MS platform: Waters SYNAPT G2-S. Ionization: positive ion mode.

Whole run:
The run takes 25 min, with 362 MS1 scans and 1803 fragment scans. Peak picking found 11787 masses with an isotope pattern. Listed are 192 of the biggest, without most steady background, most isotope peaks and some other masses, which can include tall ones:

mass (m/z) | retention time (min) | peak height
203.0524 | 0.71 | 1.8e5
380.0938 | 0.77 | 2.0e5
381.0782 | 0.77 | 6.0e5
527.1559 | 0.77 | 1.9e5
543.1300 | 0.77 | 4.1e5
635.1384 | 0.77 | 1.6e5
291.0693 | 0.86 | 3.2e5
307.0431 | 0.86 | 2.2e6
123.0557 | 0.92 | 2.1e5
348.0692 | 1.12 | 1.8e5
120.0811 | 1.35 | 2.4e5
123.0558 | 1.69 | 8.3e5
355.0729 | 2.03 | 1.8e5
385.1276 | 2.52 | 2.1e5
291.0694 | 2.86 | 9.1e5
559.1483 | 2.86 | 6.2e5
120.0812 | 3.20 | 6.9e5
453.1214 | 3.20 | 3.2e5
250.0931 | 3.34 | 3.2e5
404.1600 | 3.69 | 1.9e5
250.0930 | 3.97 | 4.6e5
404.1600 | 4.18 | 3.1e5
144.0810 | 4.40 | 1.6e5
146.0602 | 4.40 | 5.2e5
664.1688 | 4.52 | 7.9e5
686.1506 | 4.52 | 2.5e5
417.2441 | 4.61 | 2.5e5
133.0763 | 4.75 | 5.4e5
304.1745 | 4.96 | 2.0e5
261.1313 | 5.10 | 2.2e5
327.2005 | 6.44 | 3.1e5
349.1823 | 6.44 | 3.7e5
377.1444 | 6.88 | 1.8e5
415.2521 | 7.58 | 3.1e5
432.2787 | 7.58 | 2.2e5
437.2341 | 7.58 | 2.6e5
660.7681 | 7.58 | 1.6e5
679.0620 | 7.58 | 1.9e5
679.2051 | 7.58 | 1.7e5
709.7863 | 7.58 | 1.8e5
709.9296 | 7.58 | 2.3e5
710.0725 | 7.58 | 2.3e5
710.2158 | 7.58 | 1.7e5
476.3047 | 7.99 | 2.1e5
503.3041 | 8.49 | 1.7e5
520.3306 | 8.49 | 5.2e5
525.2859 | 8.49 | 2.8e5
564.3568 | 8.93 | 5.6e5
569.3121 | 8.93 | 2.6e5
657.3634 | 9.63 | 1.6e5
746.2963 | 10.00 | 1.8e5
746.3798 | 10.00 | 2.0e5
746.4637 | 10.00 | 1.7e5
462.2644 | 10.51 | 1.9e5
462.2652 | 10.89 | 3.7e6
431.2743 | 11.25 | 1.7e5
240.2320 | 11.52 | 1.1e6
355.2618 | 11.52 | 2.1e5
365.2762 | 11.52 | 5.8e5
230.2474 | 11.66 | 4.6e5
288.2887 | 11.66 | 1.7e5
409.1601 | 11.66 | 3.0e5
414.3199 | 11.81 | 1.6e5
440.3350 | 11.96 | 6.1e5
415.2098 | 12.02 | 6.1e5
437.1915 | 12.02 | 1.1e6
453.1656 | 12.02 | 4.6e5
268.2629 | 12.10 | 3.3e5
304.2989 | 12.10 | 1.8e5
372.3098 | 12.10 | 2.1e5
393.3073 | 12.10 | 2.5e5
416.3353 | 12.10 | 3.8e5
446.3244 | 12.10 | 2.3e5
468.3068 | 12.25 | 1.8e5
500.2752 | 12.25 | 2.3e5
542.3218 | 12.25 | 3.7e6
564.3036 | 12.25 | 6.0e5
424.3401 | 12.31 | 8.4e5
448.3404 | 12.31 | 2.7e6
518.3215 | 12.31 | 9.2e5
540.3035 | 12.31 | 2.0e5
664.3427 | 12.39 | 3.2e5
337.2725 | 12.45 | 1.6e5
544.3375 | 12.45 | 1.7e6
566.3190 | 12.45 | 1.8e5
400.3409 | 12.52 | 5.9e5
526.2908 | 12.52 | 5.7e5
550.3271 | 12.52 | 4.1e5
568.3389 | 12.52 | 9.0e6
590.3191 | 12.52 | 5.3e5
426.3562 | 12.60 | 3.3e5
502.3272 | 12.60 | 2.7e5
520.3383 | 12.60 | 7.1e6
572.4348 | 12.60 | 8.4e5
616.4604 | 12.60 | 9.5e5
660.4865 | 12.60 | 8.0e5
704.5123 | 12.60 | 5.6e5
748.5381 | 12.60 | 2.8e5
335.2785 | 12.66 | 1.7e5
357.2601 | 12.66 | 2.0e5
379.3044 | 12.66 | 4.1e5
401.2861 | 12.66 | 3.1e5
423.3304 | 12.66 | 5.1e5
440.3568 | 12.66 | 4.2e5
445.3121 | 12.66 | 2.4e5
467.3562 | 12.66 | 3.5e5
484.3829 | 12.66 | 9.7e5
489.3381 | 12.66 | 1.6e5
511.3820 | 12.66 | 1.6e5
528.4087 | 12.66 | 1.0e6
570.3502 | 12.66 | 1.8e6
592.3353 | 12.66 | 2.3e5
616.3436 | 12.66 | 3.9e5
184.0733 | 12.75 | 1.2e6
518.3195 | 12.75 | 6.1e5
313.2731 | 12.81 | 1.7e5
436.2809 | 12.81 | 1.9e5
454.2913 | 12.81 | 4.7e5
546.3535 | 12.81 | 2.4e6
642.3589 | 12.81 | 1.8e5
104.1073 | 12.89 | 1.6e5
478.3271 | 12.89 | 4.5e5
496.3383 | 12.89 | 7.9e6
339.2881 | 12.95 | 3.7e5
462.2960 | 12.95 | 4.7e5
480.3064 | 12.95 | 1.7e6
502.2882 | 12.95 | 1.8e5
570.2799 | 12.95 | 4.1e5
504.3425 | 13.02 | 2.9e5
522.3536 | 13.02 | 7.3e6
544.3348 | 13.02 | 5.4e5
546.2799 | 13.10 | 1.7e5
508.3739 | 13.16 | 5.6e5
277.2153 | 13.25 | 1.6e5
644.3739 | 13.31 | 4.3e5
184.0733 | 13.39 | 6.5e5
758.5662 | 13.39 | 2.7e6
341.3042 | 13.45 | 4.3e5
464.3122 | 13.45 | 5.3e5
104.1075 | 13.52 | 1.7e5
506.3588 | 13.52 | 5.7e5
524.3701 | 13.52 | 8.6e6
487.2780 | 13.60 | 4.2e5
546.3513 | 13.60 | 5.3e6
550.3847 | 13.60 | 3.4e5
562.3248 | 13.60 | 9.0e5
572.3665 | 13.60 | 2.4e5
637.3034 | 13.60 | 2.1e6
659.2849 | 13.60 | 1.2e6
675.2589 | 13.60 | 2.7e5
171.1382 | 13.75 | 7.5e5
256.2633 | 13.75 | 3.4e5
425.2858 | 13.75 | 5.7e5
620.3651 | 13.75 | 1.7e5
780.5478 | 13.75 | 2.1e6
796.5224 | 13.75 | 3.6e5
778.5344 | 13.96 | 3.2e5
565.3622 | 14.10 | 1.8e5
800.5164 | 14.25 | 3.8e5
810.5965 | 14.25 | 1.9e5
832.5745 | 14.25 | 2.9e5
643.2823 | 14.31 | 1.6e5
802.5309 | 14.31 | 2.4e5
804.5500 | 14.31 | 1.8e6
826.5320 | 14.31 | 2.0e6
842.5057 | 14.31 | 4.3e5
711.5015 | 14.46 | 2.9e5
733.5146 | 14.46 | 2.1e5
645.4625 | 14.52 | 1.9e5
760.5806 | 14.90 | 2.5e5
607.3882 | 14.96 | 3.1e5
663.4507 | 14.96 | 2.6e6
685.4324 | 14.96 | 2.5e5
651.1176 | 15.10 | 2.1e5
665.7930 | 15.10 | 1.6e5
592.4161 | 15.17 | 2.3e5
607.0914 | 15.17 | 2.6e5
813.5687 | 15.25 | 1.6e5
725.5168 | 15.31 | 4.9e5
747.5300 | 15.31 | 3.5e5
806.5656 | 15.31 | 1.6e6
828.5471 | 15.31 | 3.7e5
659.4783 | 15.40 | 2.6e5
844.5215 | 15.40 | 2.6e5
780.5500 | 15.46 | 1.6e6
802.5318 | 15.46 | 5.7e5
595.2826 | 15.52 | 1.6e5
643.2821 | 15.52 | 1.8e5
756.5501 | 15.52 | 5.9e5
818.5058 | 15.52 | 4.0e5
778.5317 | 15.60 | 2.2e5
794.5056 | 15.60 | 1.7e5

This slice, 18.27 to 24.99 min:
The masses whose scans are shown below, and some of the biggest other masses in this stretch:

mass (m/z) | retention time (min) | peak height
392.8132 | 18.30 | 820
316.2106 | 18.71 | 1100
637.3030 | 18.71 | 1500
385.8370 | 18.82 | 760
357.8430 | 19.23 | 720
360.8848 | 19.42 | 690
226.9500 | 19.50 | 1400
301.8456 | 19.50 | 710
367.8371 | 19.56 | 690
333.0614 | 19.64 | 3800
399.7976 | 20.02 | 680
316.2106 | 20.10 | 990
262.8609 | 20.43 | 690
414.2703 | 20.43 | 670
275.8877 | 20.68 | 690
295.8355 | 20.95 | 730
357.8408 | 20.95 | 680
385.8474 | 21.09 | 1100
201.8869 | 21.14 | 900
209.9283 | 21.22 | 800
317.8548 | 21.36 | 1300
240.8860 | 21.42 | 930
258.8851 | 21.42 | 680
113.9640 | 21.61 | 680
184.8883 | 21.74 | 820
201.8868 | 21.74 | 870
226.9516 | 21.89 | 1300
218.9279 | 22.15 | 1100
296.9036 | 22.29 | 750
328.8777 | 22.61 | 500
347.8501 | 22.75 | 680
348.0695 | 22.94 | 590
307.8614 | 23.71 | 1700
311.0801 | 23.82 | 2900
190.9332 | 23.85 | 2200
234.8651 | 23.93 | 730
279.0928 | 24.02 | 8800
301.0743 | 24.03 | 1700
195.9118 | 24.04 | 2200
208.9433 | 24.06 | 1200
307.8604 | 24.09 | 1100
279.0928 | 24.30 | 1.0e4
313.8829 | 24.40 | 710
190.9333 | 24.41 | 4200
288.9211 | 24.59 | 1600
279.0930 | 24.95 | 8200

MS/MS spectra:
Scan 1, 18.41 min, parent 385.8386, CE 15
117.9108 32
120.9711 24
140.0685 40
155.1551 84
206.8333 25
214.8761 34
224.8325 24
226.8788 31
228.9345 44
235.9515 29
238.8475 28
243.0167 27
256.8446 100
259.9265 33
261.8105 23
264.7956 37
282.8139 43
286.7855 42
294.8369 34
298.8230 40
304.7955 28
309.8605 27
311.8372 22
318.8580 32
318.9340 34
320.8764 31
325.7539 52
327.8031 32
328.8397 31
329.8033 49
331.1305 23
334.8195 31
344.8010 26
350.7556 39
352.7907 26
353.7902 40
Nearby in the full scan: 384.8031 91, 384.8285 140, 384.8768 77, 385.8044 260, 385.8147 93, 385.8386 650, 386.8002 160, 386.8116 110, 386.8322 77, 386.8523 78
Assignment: Fragments with one fitting formula: 155.1551 C9H19N2+. The spectrum may be mixed.

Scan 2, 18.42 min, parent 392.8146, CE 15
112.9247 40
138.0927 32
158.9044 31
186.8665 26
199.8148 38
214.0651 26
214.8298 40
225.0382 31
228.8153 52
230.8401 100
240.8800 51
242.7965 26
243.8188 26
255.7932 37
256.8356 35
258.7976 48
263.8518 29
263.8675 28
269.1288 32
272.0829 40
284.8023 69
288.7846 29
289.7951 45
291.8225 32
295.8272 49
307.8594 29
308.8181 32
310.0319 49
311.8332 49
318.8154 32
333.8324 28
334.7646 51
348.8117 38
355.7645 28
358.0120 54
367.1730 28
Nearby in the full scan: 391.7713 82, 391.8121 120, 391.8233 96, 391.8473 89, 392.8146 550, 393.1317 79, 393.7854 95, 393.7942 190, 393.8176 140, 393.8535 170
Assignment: Losses from the precursor: C2H2O3 to 318.8154. Fragments with one fitting formula: 138.0927 C8H12NO+. The spectrum may be mixed.

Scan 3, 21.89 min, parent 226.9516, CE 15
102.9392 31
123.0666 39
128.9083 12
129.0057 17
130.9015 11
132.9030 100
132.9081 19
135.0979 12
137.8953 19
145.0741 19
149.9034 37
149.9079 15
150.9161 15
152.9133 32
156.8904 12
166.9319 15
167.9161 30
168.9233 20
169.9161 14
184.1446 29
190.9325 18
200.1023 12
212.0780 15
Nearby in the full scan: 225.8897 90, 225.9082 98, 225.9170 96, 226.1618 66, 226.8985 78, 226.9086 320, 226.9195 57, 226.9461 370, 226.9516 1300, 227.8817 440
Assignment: Unassigned. The spectrum may be mixed.

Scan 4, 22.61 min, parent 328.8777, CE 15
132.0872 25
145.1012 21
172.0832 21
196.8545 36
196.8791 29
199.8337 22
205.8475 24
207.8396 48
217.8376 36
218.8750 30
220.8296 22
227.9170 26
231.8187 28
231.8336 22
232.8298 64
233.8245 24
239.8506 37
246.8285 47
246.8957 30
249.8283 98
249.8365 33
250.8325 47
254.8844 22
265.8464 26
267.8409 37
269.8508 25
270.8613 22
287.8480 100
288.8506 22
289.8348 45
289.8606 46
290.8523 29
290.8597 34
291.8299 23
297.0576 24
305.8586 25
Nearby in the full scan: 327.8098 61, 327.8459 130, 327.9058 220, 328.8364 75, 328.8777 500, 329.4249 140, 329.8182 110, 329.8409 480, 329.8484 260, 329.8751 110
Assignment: Not annotated. The spectrum may be mixed.

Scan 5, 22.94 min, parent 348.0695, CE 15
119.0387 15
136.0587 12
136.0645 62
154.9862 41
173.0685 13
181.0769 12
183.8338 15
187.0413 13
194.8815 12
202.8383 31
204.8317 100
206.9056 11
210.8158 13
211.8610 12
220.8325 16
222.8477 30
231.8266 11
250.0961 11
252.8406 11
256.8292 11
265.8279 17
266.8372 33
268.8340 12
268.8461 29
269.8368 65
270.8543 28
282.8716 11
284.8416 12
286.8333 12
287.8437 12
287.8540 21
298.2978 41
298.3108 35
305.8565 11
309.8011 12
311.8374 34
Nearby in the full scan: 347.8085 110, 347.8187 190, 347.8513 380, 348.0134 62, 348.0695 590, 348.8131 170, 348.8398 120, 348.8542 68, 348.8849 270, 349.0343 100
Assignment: Best ion formula, uncertain: C10H15N5O7P+. This spectrum alone may not be enough to confirm it. Much of the strong signal is not assigned to this ion. The spectrum may be mixed.

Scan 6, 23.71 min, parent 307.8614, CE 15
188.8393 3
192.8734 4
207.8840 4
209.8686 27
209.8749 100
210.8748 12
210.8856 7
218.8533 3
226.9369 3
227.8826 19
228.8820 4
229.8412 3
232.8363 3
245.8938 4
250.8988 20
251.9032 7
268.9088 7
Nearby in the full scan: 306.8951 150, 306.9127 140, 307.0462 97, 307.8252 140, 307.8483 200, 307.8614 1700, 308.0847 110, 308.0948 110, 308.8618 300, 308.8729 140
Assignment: Likely inorganic or metal-containing ion. This scan alone may not settle the call.

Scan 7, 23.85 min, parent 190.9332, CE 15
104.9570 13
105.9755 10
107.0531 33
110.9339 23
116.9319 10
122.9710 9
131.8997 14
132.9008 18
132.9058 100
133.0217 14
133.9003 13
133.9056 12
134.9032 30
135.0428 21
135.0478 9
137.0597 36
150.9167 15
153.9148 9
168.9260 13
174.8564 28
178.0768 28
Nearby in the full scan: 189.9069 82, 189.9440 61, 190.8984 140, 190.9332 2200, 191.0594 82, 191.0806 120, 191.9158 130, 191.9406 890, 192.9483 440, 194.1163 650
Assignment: Likely inorganic or metal-containing ion. This scan alone may not settle the call.

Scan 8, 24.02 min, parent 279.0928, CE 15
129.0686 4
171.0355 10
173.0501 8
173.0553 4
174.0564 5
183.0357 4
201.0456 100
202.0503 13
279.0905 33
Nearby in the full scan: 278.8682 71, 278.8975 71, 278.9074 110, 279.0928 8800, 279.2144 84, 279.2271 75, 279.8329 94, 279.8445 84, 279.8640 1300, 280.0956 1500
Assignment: Tentatively Triphenylphosphine oxide, O=P(c1ccccc1)(c1ccccc1)c1ccccc1 (C18H15OP, [M+H]+). Class: Benzene and substituted derivatives. This scan alone may not settle the call.
Peaks: 279.0905 C18H16OP+ (precursor) | 201.0456 C12H10OP+ (loss of C6H6)
Possible structures for C18H15OP [M+H]+ (probability): Triphenylphosphine oxide, O=P(c1ccccc1)(c1ccccc1)c1ccccc1 (58%) | none of these (42%)

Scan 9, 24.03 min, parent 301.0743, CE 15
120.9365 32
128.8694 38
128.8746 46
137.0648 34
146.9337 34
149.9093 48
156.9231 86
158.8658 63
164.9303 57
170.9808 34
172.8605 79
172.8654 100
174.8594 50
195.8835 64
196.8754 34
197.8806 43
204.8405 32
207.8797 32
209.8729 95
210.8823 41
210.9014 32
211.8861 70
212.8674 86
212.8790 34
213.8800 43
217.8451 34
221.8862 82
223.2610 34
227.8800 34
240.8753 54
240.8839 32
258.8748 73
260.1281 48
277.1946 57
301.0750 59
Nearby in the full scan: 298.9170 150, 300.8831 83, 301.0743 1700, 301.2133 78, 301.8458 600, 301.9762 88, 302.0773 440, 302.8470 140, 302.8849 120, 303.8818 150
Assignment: Ion formula C18H15NaOP+; adduct and structure open. Another ion of the same compound would help confirm this. Much of the strong signal is not assigned to this ion.

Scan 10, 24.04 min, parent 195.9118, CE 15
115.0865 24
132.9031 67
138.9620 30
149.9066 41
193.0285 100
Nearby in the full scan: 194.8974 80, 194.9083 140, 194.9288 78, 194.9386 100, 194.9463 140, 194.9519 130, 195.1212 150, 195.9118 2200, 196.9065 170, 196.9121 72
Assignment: Losses from the precursor: CH2O2 to 149.9066.

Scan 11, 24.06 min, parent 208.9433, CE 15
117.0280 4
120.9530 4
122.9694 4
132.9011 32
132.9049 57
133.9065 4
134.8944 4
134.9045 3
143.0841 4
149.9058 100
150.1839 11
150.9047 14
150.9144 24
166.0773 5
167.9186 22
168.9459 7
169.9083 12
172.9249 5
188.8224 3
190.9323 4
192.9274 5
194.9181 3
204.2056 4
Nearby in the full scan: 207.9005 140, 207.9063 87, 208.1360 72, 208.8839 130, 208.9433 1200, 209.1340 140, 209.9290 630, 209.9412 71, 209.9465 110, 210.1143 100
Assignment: Likely inorganic or metal-containing ion.

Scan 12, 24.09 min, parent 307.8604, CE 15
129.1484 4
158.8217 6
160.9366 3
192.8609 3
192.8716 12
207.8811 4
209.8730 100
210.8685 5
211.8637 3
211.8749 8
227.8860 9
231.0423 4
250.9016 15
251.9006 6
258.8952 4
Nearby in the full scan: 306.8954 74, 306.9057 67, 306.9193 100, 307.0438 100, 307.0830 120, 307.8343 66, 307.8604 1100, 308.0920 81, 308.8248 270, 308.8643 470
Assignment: Likely inorganic or metal-containing ion. This scan alone may not settle the call.

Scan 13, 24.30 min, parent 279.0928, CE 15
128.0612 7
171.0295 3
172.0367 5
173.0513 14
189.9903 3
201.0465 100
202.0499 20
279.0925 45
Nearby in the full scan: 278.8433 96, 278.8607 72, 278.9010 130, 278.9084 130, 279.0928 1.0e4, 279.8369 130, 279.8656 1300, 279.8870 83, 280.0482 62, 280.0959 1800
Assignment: Tentatively Triphenylphosphine oxide, O=P(c1ccccc1)(c1ccccc1)c1ccccc1 (C18H15OP, [M+H]+). This scan alone may not settle the call.
Peaks: 279.0925 C18H16OP+ (precursor) | 201.0465 C12H10OP+ (loss of C6H6)
Possible structures for C18H15OP [M+H]+ (probability): Triphenylphosphine oxide, O=P(c1ccccc1)(c1ccccc1)c1ccccc1 (70%) | none of these (30%)

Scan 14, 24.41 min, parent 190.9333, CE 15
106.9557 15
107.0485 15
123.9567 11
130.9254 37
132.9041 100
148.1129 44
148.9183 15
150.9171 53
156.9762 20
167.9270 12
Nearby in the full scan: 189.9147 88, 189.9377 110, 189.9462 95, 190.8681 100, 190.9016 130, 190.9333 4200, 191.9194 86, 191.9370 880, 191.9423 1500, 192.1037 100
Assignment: Likely inorganic or metal-containing ion. This scan alone may not settle the call.

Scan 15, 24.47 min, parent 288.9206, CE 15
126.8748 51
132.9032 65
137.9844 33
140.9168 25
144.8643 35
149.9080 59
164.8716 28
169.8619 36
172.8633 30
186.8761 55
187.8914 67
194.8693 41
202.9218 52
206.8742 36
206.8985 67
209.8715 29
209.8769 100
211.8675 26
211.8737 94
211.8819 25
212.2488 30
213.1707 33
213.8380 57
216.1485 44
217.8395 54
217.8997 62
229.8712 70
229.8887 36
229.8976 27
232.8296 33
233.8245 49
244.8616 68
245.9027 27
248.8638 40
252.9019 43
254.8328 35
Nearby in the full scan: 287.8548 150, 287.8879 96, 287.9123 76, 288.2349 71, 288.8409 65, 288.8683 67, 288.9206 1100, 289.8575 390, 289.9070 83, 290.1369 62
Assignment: Losses from the precursor: 2 H2O to 252.9019, C3H2O3 to 202.9218.

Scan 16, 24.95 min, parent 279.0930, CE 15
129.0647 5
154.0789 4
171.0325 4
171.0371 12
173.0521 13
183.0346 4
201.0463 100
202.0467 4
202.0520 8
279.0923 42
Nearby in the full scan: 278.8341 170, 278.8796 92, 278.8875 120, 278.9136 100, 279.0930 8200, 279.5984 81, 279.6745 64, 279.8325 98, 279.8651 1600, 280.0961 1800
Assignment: [M+H]+ of C18H15OP; probably Triphenylphosphine oxide, O=P(c1ccccc1)(c1ccccc1)c1ccccc1 or a near isomer. Class: Benzene and substituted derivatives.
Peaks: 279.0923 C18H16OP+ (precursor) | 201.0463 C12H10OP+ (loss of C6H6)
Possible structures for C18H15OP [M+H]+ (probability): Triphenylphosphine oxide, O=P(c1ccccc1)(c1ccccc1)c1ccccc1 (35%) | none of these (65%)

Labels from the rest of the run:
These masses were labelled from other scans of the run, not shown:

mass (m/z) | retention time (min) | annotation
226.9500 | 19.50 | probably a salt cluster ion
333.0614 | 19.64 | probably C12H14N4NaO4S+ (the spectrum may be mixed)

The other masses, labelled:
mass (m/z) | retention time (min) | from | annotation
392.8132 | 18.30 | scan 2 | unknown
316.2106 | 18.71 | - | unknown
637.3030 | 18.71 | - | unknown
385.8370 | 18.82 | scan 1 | unknown
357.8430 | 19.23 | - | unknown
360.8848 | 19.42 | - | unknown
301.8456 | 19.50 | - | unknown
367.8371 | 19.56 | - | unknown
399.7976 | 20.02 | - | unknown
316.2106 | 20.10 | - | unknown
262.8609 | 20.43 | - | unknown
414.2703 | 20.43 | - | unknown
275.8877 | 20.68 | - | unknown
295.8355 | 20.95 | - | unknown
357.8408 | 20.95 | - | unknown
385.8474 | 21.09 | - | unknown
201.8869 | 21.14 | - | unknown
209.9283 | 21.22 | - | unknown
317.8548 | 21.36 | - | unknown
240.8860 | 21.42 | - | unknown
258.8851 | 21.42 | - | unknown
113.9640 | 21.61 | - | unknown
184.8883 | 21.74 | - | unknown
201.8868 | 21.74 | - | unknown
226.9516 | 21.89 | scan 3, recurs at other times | unknown (perhaps background, or a peak's tail)
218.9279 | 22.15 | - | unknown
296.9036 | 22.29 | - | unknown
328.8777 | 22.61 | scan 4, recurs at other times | unknown (perhaps background, or a peak's tail)
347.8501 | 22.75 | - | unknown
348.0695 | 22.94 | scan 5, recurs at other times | tentatively C10H15N5O7P+ (the spectrum may be mixed) (perhaps background, or a peak's tail)
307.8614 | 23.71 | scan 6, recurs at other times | probably an inorganic or metal-containing ion (perhaps background, or a peak's tail)
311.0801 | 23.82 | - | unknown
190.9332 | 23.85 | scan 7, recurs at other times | probably an inorganic or metal-containing ion (perhaps background, or a peak's tail)
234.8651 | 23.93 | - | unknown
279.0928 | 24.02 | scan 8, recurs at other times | tentatively Triphenylphosphine oxide, C18H15OP [M+H]+, usually a lab contaminant (perhaps background, or a peak's tail)
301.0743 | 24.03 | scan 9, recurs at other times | probably C18H15NaOP+ (the spectrum may be mixed) (perhaps background, or a peak's tail)
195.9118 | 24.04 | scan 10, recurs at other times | unknown (perhaps background, or a peak's tail)
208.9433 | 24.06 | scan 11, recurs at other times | probably an inorganic or metal-containing ion (perhaps background, or a peak's tail)
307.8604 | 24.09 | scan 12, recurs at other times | probably an inorganic or metal-containing ion (perhaps background, or a peak's tail)
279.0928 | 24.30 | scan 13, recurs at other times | tentatively Triphenylphosphine oxide, C18H15OP [M+H]+, usually a lab contaminant (perhaps background, or a peak's tail)
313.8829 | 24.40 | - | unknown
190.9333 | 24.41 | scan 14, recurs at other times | probably an inorganic or metal-containing ion (perhaps background, or a peak's tail)
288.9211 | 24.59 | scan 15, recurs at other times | unknown (perhaps background, or a peak's tail)
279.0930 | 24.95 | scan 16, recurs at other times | likely Triphenylphosphine oxide or an isomer, C18H15OP [M+H]+, usually a lab contaminant (perhaps background, or a peak's tail)